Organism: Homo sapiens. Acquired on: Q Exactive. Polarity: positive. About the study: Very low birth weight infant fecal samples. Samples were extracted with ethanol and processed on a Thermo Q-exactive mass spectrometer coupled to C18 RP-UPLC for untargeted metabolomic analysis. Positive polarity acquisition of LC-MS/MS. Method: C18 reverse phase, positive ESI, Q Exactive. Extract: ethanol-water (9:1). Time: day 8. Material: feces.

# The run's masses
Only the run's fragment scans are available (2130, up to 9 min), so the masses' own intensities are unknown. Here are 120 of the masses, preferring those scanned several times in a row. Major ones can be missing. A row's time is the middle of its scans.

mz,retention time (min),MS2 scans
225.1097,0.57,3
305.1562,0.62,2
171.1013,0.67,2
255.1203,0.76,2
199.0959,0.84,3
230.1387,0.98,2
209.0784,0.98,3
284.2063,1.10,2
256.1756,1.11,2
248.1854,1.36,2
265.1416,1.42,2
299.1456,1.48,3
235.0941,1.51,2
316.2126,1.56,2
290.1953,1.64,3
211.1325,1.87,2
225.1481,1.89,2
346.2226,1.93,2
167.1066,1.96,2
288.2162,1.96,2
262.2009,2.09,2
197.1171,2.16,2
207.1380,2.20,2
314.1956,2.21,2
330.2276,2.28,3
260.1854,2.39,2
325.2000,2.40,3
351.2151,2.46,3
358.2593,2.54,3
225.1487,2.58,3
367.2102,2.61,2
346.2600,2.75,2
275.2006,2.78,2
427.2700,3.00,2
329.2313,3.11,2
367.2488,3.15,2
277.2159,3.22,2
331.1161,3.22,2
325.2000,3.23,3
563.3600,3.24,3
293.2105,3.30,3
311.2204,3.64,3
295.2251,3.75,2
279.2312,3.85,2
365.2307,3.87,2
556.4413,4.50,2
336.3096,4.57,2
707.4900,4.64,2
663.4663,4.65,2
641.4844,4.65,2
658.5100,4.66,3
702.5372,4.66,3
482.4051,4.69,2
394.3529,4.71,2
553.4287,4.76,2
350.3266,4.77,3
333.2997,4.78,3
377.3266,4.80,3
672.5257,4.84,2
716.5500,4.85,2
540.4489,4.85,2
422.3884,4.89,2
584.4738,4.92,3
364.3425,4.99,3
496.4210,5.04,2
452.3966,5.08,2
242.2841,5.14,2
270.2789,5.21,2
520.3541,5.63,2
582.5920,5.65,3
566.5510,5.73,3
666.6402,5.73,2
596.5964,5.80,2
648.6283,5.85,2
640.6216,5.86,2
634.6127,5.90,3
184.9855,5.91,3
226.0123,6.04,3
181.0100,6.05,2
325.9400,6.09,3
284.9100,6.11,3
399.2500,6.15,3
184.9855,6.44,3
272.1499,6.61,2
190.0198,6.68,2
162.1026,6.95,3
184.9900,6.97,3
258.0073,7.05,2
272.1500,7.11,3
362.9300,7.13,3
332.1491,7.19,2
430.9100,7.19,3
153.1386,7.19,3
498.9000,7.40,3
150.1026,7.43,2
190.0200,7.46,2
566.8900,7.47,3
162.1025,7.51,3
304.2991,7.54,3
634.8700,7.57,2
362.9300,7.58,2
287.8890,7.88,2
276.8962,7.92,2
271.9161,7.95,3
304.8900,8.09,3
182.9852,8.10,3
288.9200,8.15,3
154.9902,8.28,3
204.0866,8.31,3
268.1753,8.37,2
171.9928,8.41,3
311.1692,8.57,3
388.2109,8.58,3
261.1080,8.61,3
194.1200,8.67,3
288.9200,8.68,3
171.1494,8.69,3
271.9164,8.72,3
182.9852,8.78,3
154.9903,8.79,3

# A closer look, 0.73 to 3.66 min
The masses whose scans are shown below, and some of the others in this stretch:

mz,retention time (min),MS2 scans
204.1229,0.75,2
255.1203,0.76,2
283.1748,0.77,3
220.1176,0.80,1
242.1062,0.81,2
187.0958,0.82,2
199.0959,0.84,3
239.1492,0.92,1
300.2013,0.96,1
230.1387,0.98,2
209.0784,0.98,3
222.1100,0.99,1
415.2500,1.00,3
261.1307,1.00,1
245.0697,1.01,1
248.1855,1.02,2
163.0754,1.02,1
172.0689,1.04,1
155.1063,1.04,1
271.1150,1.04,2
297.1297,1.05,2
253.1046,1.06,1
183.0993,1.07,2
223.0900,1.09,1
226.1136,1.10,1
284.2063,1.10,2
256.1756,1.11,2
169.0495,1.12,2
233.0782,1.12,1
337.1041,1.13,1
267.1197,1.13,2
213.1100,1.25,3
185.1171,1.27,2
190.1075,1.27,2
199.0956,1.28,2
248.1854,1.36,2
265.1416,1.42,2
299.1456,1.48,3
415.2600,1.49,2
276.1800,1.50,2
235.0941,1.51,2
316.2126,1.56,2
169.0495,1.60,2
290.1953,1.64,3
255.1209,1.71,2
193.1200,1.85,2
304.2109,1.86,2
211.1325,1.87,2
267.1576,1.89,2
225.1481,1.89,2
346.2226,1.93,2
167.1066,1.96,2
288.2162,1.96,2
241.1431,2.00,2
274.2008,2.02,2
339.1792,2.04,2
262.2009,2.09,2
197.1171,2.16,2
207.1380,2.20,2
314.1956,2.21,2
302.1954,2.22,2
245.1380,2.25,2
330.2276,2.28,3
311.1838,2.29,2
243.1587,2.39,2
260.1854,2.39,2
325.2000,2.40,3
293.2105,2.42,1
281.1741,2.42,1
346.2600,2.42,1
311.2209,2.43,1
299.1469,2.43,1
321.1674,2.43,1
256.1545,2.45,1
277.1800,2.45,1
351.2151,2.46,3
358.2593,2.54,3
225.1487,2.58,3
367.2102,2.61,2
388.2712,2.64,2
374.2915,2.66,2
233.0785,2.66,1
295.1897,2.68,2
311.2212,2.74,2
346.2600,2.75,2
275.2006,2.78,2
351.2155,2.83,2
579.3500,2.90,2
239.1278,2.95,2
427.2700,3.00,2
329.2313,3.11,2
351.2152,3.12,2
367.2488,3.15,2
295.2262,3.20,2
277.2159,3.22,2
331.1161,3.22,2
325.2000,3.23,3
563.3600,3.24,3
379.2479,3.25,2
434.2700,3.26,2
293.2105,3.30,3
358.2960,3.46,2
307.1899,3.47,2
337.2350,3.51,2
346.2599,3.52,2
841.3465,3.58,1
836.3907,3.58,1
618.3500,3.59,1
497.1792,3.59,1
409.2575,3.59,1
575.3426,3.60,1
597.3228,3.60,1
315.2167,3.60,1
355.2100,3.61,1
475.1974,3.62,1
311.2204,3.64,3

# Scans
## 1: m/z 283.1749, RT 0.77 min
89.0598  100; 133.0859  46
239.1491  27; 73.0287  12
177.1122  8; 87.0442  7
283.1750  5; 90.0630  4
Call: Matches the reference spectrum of Hexaethylene glycol. Formula C12H26O7, ion [M+H]+, structure OCCOCCOCCOCCOCCOCCO. Belongs to Organic oxygen compounds / Organooxygen compounds.
Peak assignments:
  87.0442 C4H7O2+
  89.0598 C4H9O2+ (*CCOCCO)
  133.0859 C6H13O3+ (*CCOCCOCCO)
  177.1122 C8H17O4+ (*CCOCCOCCOCCO)
  239.1491 C10H23O6+ (C2H4O lost)
  283.1750 precursor

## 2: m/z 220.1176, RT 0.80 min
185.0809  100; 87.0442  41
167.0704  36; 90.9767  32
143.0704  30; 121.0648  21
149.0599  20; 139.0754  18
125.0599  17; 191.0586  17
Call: C9H18NO5+; most likely C9H14O5 as [M+NH4]+. No structure assigned. Confidence 0.97.
Structure candidates for C9H14O5 [M+NH4]+, most likely first:
  3-hydroxy-4-(6-oxooxan-2-yl)butanoic acid, O=C(O)CC(O)CC1CCCC(=O)O1 0.04
  4-oxononanedioic acid, O=C(O)CCCCC(=O)CCC(=O)O 0.04
  O=C(O)CCC1CCC(CC(=O)O)O1 (in silico) 0.03
  other 0.89
Peak assignments:
  87.0442 C4H7O2+ (C5H11NO3 lost)
  121.0648 C8H9O+
  125.0599 C7H9O2+
  139.0754 C8H11O2+
  143.0704 C7H11O3+ (C2H7NO2 lost)
  149.0599 C9H9O2+
  167.0704 C9H11O3+ (2 H2O + NH3 lost)
  185.0809 C9H13O4+ (H2O + NH3 lost)

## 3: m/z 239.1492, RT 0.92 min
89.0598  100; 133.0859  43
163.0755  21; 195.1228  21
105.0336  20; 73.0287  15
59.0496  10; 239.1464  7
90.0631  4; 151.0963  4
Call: Ion formula C10H23O6+; adduct and structure open. Confidence 1.00. Likely class: Organooxygen compounds. Possibly formed in the source.
Peak assignments:
  59.0496 C3H7O+ (C7H16O5 lost)
  73.0287 C3H5O2+
  89.0598 C4H9O2+ (C6H14O4 lost)
  105.0336 C7H5O+
  133.0859 C6H13O3+ (C4H10O3 lost)
  195.1228 C8H19O5+ (C2H4O lost)
  239.1464 precursor

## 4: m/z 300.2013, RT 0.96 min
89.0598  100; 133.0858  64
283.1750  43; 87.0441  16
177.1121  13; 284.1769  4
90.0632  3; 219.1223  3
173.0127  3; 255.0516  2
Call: C12H26O7, seen as [M+NH4]+; assigned to Hexaethylene glycol, OCCOCCOCCOCCOCCOCCO. Confidence 0.93. Likely class: Organooxygen compounds.
Structure candidates for C12H26O7 [M+NH4]+, most likely first:
  Hexaethylene glycol, OCCOCCOCCOCCOCCOCCO 0.93
  other 0.07
Peak assignments:
  87.0441 C4H7O2+
  89.0598 C4H9O2+ (*CCOCCO)
  133.0858 C6H13O3+ (*CCOCCOCCO)
  283.1750 C12H27O7+ (NH3 lost)

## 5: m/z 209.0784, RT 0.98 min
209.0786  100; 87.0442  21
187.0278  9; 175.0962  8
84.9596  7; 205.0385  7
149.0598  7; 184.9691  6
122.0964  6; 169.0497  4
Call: Ion formula probably C9H14NaO4+.

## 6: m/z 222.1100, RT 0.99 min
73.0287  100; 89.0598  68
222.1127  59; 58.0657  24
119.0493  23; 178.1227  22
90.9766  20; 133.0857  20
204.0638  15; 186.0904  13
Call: C12H16NO3+; most likely C12H15NO3 as [M+H]+. No structure assigned. Confidence 0.84.
Peak assignments:
  58.0657 C3H8N+ (C9H8O3 lost)
  73.0287 C3H5O2+ (C9H11NO lost)
  119.0493 C8H7O+ (C4H9NO2 lost)
  178.1227 C11H16NO+ (CO2 lost)
  186.0904 C12H12NO+ (2 H2O lost)
  222.1127 precursor

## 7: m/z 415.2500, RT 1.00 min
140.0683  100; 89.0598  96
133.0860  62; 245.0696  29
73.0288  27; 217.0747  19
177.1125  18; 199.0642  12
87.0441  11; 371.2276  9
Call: Small ions: 89.0598 C4H9O2+, 87.0441 C4H7O2+, 73.0288 C3H5O2+.

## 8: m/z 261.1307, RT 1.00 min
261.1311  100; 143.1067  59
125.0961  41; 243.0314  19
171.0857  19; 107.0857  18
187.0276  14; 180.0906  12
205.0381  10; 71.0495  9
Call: Tentatively pentaethylene glycol, OCCOCCOCCOCCOCCO (C10H22O6, [M+Na]+). This ion alone may not settle the call. Confidence 0.70.
Peak assignments:
  71.0495 C4H7O+
  107.0857 C8H11+
  125.0961 C8H13O+
  143.1067 C8H15O2+
  261.1311 precursor

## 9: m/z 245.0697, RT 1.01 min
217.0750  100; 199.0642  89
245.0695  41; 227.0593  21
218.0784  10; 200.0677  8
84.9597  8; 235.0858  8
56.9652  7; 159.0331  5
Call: Reads as metal adduct ion. Confidence 0.85.

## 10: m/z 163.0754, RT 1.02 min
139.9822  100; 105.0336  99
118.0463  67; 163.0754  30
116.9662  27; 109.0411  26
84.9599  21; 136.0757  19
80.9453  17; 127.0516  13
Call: Ion formula C10H11O2+; adduct and structure open. Some main peaks are unassigned, so the spectrum may be mixed.

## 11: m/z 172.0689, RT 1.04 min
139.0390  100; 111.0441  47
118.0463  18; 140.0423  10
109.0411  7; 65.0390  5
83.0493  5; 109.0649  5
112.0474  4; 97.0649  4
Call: C8H11O4+; most likely C8H10O4 as [M+H]+. No structure assigned. What was isolated is the M+1 isotope of that ion. Confidence 0.91.

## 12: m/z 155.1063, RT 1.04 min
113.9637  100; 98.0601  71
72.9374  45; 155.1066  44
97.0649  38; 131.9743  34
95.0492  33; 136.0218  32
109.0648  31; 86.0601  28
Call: C9H15O2+; most likely C9H14O2 as [M+H]+. No structure assigned. Some main peaks are unassigned, so the spectrum may be mixed.

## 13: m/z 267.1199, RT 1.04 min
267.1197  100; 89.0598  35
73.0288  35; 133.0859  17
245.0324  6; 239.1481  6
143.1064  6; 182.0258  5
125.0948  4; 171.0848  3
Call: Ion formula probably C12H20NaO5+. This scan alone may not settle the call. Confidence 0.76.
Peak assignments:
  73.0288 C3H5O2+ (C9H15NaO3 lost)
  89.0598 C4H9O2+ (C8H11NaO3 lost)
  133.0859 C6H13O3+ (C6H7NaO2 lost)
  143.1064 C8H15O2+ (C4H5NaO3 lost)
  267.1197 precursor

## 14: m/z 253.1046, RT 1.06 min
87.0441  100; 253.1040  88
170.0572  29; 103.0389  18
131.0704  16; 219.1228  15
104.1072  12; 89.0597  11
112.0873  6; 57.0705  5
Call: C11H18NaO5+; most likely C11H18O5 as [M+Na]+. No structure assigned. Confidence 0.82.
Peak assignments:
  57.0705 C4H9+ (C7H9NaO5 lost)
  87.0441 C4H7O2+ (C7H11NaO3 lost)
  89.0597 C4H9O2+ (C7H9NaO3 lost)
  103.0389 C4H7O3+ (C7H11NaO2 lost)
  131.0704 C6H11O3+ (C5H7NaO2 lost)
  170.0572 C8H10O4+•
  253.1040 precursor

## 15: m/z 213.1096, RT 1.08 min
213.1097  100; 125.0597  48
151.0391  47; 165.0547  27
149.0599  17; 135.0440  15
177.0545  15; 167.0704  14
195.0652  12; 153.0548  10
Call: Ion formula probably C9H18NaO4+. The call may need more than this one scan. Some main peaks are unassigned, so the spectrum may be mixed.

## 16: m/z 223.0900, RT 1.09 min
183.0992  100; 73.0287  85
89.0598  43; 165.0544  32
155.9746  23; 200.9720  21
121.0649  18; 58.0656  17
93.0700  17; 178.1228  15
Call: Small ions: 93.0700 C7H9+, 58.0656 C3H8N+.

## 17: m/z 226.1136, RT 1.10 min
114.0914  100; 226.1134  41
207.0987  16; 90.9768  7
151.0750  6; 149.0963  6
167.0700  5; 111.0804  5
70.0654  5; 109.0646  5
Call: Unknown.

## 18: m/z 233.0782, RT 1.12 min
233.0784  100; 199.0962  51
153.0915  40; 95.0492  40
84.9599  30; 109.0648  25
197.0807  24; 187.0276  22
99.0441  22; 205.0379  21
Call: Ion formula probably C11H14NaO4+. This scan alone may not settle the call. Confidence 0.87.
Peak assignments:
  95.0492 C6H7O+ (C5H7NaO3 lost)
  99.0441 C5H7O2+ (C6H7NaO2 lost)
  109.0648 C7H9O+ (C4H5NaO3 lost)
  153.0915 C9H13O2+ (C2HNaO2 lost)
  197.0807 C10H13O4+ (CHNa lost)
  233.0784 precursor

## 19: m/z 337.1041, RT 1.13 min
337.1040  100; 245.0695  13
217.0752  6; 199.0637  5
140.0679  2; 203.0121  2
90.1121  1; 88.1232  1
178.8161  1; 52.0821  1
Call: Ion formula probably C18H18NaO5+. This scan alone may not settle the call.

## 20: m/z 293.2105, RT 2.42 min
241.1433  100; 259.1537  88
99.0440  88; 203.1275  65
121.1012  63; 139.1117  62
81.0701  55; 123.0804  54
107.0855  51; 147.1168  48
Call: Ion formula C18H29O3+; adduct and structure open. Confidence 1.00.
Peak assignments:
  81.0701 C6H9+
  99.0440 C5H7O2+ (C13H22O lost)
  107.0855 C8H11+ (C10H18O3 lost)
  121.1012 C9H13+ (C9H16O3 lost)
  123.0804 C8H11O+ (C10H18O2 lost)
  139.1117 C9H15O+ (C9H14O2 lost)
  147.1168 C11H15+ (C7H14O3 lost)

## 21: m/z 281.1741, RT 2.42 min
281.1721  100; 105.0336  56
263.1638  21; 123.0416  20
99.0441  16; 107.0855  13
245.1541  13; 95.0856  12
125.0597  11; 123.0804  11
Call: Mass differences fit H2O to 263.1638, 2 H2O to 245.1541. Small ions: 107.0855 C8H11+, 95.0856 C7H11+.

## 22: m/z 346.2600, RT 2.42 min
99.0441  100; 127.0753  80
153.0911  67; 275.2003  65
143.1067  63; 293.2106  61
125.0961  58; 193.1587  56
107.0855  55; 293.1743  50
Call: C18H36NO5+; most likely C18H32O5 as [M+NH4]+. No structure assigned. Confidence 0.87.
Peak assignments:
  99.0441 C5H7O2+
  107.0855 C8H11+
  125.0961 C8H13O+
  127.0753 C7H11O2+
  143.1067 C8H15O2+
  153.0911 C9H13O2+
  275.2003 C18H27O2+
  293.2106 C18H29O3+ (2 H2O + NH3 lost)

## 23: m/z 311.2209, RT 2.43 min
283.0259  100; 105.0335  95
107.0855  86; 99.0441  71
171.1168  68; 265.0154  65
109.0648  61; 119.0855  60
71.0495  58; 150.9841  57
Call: Appears at about the same time as scan 22, and together they fit one molecule, C18H32O5, as [M+NH4]+ there and [M+H-H2O]+ here. So this ion is probably C18H31O4+.
Peak assignments:
  71.0495 C4H7O+
  99.0441 C5H7O2+
  105.0335 C7H5O+
  107.0855 C8H11+
  109.0648 C7H9O+
  119.0855 C9H11+ (C9H20O4 lost)
  171.1168 C13H15+

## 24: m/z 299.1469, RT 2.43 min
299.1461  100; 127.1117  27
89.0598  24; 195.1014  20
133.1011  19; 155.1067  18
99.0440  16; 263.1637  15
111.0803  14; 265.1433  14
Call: Small ions: 133.1011 C10H13+, 89.0598 C4H9O2+. Formula candidates: C15H23O6+, score 0.25.

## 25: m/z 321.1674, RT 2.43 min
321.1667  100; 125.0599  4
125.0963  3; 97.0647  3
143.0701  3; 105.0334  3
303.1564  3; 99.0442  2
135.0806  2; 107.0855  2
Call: Ion formula probably C13H25N2O7+. The call may need more than this one scan. Confidence 0.65.
Peak assignments:
  97.0647 C6H9O+
  99.0442 C5H7O2+
  105.0334 C7H5O+
  107.0855 C8H11+
  125.0599 C7H9O2+ (C6H16N2O5 lost)
  125.0963 C8H13O+ (C5H12N2O6 lost)
  135.0806 C9H11O+
  143.0701 C7H11O3+ (C6H14N2O4 lost)
  303.1564 C13H23N2O6+ (H2O lost)
  321.1667 precursor

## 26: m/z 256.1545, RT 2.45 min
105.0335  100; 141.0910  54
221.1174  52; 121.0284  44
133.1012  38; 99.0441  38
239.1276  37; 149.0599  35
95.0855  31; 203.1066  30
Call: C13H22NO4+; most likely C13H18O4 as [M+NH4]+. No structure assigned. Confidence 0.88.
Peak assignments:
  95.0855 C7H11+ (C6H11NO4 lost)
  99.0441 C5H7O2+ (C8H15NO2 lost)
  105.0335 C7H5O+
  121.0284 C7H5O2+
  133.1012 C10H13+ (C3H9NO4 lost)
  141.0910 C8H13O2+ (C5H9NO2 lost)
  203.1066 C13H15O2+ (2 H2O + NH3 lost)
  221.1174 C13H17O3+ (H2O + NH3 lost)
  239.1276 C13H19O4+ (NH3 lost)

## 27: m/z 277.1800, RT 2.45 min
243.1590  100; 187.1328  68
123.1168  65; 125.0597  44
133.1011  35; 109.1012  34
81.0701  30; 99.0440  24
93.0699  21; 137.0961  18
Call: Ion formula C17H25O3+; adduct and structure open. Confidence 1.00.
Peak assignments:
  81.0701 C6H9+ (C11H16O3 lost)
  93.0699 C7H9+ (C10H16O3 lost)
  99.0440 C5H7O2+ (C12H18O lost)
  109.1012 C8H13+ (C9H12O3 lost)
  123.1168 C9H15+ (C8H10O3 lost)
  125.0597 C7H9O2+ (C10H16O lost)
  133.1011 C10H13+ (C7H12O3 lost)
  137.0961 C9H13O+ (C8H12O2 lost)
  187.1328 C10H19O3+ (C7H6 lost)

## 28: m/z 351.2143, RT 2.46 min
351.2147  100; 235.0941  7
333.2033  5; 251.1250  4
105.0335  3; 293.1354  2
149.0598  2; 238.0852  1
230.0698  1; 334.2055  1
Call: Elutes with scan 22, and together they fit one molecule, C18H32O5, as [M+NH4]+ there and [M+Na]+ here. The ion is then C18H32NaO5+.
Peak assignments:
  105.0335 C7H5O+
  149.0598 C9H9O2+
  235.0941 C11H16NaO4+ (C7H16O lost)
  251.1250 C12H20NaO4+ (C6H12O lost)
  293.1354 C14H22NaO5+ (C4H10 lost)
  333.2033 C18H30NaO4+ (H2O lost)
  351.2147 precursor

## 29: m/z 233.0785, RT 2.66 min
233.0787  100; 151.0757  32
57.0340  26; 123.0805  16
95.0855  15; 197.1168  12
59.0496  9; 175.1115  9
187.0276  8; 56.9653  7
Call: C11H14NaO4+; most likely C11H14O4 as [M+Na]+. No structure assigned. Confidence 0.91.
Structure candidates for C11H14O4 [M+Na]+, most likely first:
  COc1ccc(CCC(=O)O)cc1OC 0.20
  other 0.80
Peak assignments:
  57.0340 C3H5O+ (C8H9NaO3 lost)
  59.0496 C3H7O+ (C8H7NaO3 lost)
  95.0855 C7H11+ (C4H3NaO4 lost)
  123.0805 C8H11O+ (C3H3NaO3 lost)
  151.0757 C9H11O2+ (C2H3NaO2 lost)
  233.0787 precursor

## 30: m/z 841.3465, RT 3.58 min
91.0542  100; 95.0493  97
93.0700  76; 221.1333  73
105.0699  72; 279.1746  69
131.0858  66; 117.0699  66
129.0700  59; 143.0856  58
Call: Small ions: 143.0856 C11H11+, 131.0858 C10H11+, 129.0700 C10H9+, 117.0699 C9H9+, 105.0699 C8H9+, 93.0700 C7H9+, 91.0542 C7H7+.

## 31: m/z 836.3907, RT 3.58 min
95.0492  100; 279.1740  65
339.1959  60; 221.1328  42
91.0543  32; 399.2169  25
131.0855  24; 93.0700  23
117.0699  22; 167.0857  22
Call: Small ions: 131.0855 C10H11+, 117.0699 C9H9+, 93.0700 C7H9+, 91.0543 C7H7+.

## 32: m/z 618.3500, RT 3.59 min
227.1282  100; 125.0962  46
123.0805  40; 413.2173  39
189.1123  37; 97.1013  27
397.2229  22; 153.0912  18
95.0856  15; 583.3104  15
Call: Mass differences fit H2O + NH3 to 583.3104. Small ions: 97.1013 C7H13+, 95.0856 C7H11+. Formula candidates: C30H52NO12+, score 0.22.

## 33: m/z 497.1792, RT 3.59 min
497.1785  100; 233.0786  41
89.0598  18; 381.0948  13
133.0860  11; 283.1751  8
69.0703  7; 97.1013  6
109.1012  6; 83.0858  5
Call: C25H30NaO9+; most likely C25H30O9 as [M+Na]+. No structure assigned. This scan alone may not settle the call. Confidence 0.82.
Peak assignments:
  69.0703 C5H9+
  83.0858 C6H11+
  89.0598 C4H9O2+
  97.1013 C7H13+
  109.1012 C8H13+
  133.0860 C6H13O3+
  233.0786 C11H14NaO4+
  381.0948 C19H18NaO7+ (C6H12O2 lost)
  497.1785 precursor

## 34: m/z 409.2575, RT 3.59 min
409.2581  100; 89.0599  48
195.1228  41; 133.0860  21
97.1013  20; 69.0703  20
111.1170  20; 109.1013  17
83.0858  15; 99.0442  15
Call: Small ions: 111.1170 C8H15+, 109.1013 C8H13+, 97.1013 C7H13+, 89.0599 C4H9O2+, 83.0858 C6H11+, 69.0703 C5H9+. Formula candidates: C23H37O6+, score 0.49.

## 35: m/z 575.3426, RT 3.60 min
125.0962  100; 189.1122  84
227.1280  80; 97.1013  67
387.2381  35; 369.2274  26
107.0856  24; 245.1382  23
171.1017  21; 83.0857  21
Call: Ion formula probably C29H51O11+.
Peak assignments:
  83.0857 C6H11+
  97.1013 C7H13+
  107.0856 C8H11+
  125.0962 C8H13O+
  171.1017 C9H15O3+
  189.1122 C9H17O4+
  227.1280 C12H19O4+
  245.1382 C12H21O5+
  369.2274 C20H33O6+
  387.2381 C20H35O7+ (C9H16O4 lost)

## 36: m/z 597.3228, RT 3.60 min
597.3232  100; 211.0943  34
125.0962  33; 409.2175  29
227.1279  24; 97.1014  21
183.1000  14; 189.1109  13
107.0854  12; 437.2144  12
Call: Ion formula probably C29H50NaO11+.
Peak assignments:
  97.1014 C7H13+
  107.0854 C8H11+
  125.0962 C8H13O+
  183.1000 C8H16NaO3+
  189.1109 C9H17O4+
  211.0943 C9H16NaO4+
  227.1279 C12H19O4+
  409.2175 C20H34NaO7+ (C9H16O4 lost)
  437.2144 C21H34NaO8+ (C8H16O3 lost)
  597.3232 precursor

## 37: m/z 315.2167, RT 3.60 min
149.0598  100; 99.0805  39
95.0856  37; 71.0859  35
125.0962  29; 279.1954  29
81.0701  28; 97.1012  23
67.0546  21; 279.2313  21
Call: C17H31O5+; most likely C17H30O5 as [M+H]+. No structure assigned. Confidence 0.81.
Peak assignments:
  67.0546 C5H7+
  71.0859 C5H11+
  81.0701 C6H9+
  95.0856 C7H11+
  97.1012 C7H13+
  99.0805 C6H11O+
  125.0962 C8H13O+ (C9H18O4 lost)
  149.0598 C9H9O2+
  279.1954 C17H27O3+ (2 H2O lost)

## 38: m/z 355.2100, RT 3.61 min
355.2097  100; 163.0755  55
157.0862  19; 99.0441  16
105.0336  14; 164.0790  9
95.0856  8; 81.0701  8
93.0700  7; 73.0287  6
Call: Ion formula probably C19H31O6+. This ion alone may not settle the call. Confidence 0.61.
Peak assignments:
  73.0287 C3H5O2+
  81.0701 C6H9+
  93.0700 C7H9+
  95.0856 C7H11+
  99.0441 C5H7O2+
  105.0336 C7H5O+
  157.0862 C8H13O3+ (C11H18O3 lost)
  163.0755 C10H11O2+ (C9H20O4 lost)
  355.2097 precursor

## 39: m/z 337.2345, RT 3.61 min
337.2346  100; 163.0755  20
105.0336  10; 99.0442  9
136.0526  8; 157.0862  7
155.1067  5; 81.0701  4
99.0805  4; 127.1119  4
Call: C18H34NaO4+; most likely C18H34O4 as [M+Na]+. No structure assigned. This scan alone may not settle the call. Confidence 0.81.
Peak assignments:
  81.0701 C6H9+
  99.0442 C5H7O2+
  99.0805 C6H11O+
  105.0336 C7H5O+
  127.1119 C8H15O+
  155.1067 C9H15O2+ (C9H19NaO2 lost)
  157.0862 C8H13O3+ (C10H21NaO lost)
  337.2346 precursor

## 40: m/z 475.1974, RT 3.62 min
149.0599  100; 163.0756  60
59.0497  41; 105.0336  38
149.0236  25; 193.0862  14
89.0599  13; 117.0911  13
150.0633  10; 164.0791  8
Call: Comes out with scan 33, and the two masses fit one molecule, C25H30O9, as [M+Na]+ there and [M+H]+ here. Tentatively O=C(OCCOCCOCCOCCOCCOC(=O)c1ccccc1)C(=O)c1ccccc1 or a related isomer (C25H30O9, [M+H]+). Confidence 0.50.
Structure candidates for C25H30O9 [M+H]+, most likely first:
  O=C(OCCOCCOCCOCCOCCOC(=O)c1ccccc1)C(=O)c1ccccc1 0.16
  other 0.84
Peak assignments:
  59.0497 C3H7O+
  89.0599 C4H9O2+
  105.0336 C7H5O+
  117.0911 C6H13O2+
  149.0236 C8H5O3+
  149.0599 C9H9O2+
  163.0756 C10H11O2+
  193.0862 C11H13O3+

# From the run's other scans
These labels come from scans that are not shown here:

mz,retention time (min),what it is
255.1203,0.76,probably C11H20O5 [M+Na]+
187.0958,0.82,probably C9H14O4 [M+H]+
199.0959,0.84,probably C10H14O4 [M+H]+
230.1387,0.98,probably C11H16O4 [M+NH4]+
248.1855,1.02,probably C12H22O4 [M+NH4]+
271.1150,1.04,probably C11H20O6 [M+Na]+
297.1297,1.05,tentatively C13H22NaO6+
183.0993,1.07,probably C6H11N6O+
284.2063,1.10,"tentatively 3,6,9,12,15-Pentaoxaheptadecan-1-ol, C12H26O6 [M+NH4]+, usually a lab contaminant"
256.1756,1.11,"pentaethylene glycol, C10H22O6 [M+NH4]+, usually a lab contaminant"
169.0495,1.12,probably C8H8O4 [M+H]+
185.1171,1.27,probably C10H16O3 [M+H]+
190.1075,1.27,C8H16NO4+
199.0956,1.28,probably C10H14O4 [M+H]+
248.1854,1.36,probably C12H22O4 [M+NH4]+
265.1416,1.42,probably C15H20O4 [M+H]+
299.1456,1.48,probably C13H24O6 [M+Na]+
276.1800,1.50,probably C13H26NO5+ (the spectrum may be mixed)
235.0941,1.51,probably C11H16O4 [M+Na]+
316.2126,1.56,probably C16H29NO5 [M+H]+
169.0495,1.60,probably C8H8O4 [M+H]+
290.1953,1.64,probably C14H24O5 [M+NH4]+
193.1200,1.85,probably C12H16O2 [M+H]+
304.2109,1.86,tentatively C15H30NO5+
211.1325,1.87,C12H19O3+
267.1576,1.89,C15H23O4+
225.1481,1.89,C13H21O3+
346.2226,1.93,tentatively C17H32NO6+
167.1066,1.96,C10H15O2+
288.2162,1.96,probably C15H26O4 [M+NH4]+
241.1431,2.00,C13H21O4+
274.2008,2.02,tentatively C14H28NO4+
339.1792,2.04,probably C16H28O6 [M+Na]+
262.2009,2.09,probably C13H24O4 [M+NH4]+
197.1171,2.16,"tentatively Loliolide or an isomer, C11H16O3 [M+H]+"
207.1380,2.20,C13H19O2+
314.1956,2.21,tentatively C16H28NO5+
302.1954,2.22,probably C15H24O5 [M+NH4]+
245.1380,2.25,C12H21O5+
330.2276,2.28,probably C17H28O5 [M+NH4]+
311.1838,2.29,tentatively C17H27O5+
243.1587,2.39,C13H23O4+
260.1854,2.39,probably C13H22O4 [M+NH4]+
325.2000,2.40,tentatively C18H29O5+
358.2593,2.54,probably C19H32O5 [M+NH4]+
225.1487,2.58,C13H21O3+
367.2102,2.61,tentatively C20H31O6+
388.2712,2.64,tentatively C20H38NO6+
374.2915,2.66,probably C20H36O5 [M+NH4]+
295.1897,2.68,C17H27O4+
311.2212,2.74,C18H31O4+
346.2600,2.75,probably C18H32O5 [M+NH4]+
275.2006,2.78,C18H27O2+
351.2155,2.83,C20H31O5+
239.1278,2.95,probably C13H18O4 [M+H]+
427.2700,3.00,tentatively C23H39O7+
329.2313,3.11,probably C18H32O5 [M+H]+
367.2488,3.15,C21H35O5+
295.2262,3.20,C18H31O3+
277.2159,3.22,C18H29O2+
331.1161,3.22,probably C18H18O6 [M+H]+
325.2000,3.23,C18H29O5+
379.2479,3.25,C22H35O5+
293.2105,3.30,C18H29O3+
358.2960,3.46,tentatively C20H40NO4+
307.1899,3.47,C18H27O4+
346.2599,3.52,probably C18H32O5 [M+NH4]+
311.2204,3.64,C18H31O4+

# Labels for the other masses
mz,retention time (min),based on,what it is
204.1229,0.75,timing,probably [M+NH4]+ of the molecule that gives 187.0958 (C9H14O4)
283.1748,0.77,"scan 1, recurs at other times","putatively Hexaethylene glycol, C12H26O7 [M+H]+, usually a lab contaminant (perhaps background, or a peak's tail)"
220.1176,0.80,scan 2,probably C9H14O5 [M+NH4]+
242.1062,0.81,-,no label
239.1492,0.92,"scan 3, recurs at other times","C10H23O6+ (perhaps background, or a peak's tail)"
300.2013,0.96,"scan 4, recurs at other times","Hexaethylene glycol, C12H26O7 [M+NH4]+, usually a lab contaminant (perhaps background, or a peak's tail)"
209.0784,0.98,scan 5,tentatively C9H14NaO4+
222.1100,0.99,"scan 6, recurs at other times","probably C12H15NO3 [M+H]+ (perhaps background, or a peak's tail)"
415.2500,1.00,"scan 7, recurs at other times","no label (perhaps background, or a peak's tail)"
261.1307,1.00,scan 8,"tentatively pentaethylene glycol, C10H22O6 [M+Na]+, usually a lab contaminant"
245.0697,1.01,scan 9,probably a metal adduct ion
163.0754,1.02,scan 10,probably C10H11O2+ (the spectrum may be mixed)
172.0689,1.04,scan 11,perhaps an isotope peak of C8H11O4+
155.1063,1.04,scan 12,probably C9H14O2 [M+H]+ (the spectrum may be mixed)
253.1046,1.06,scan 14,probably C11H18O5 [M+Na]+
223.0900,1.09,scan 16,no label
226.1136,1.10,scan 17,no label
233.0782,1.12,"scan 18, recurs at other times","tentatively C11H14NaO4+ (perhaps background, or a peak's tail)"
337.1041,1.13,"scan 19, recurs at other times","tentatively C18H18NaO5+ (perhaps background, or a peak's tail)"
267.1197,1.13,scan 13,tentatively C12H20NaO5+
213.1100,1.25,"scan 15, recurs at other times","tentatively C9H18NaO4+ (the spectrum may be mixed) (perhaps background, or a peak's tail)"
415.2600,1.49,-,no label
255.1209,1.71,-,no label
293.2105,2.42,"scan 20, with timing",probably [M+H-2H2O]+ of the molecule that gives 346.2600 (C18H32O5)
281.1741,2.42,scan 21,no label
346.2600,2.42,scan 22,probably C18H32O5 [M+NH4]+
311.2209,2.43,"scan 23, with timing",probably [M+H-H2O]+ of the molecule that gives 346.2600 (C18H32O5)
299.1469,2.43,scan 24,no label
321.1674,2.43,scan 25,tentatively C13H25N2O7+
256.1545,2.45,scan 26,probably C13H18O4 [M+NH4]+
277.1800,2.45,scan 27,C17H25O3+
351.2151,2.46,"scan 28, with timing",probably [M+Na]+ of the molecule that gives 346.2600 (C18H32O5)
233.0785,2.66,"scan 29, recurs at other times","probably C11H14O4 [M+Na]+ (perhaps background, or a peak's tail)"
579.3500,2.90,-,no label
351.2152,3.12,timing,probably [M+Na]+ of the molecule that gives 329.2313 (C18H32O5)
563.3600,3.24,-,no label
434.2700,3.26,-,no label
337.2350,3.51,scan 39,probably C18H34O4 [M+Na]+
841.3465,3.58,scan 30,no label
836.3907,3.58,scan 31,no label
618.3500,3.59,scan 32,no label
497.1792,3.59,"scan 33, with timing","probably [M+Na]+ of the molecule that gives 475.1974 (C25H30O9), usually a lab contaminant"
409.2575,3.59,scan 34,no label
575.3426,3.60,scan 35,tentatively C29H51O11+
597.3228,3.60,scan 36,tentatively C29H50NaO11+
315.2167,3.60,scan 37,probably C17H30O5 [M+H]+
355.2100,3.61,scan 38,tentatively C19H31O6+
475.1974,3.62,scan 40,"tentatively O=C(OCCOCCOCCOCCOCCOC(=O)c1ccccc1)C(=O)c1ccccc1 or an isomer, C25H30O9 [M+H]+, usually a lab contaminant"

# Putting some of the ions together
- At 0.82 min, 2 masses probably come from one molecule, C9H14O4: 187.0958 [M+H]+ and 204.1229 [M+NH4]+.
- At 2.42 min, 4 masses probably come from one molecule, C18H32O5: 346.2600 [M+NH4]+, 351.2151 [M+Na]+, 311.2209 [M+H-H2O]+ and 293.2105 [M+H-2H2O]+.
- At 3.11 min, 2 masses probably come from one molecule, C18H32O5: 329.2313 [M+H]+ and 351.2152 [M+Na]+.
- At 3.62 min, 2 masses probably come from one molecule, tentatively O=C(OCCOCCOCCOCCOCCOC(=O)c1ccccc1)C(=O)c1ccccc1 or an isomer (C25H30O9), usually a lab contaminant: 475.1974 [M+H]+ and 497.1792 [M+Na]+.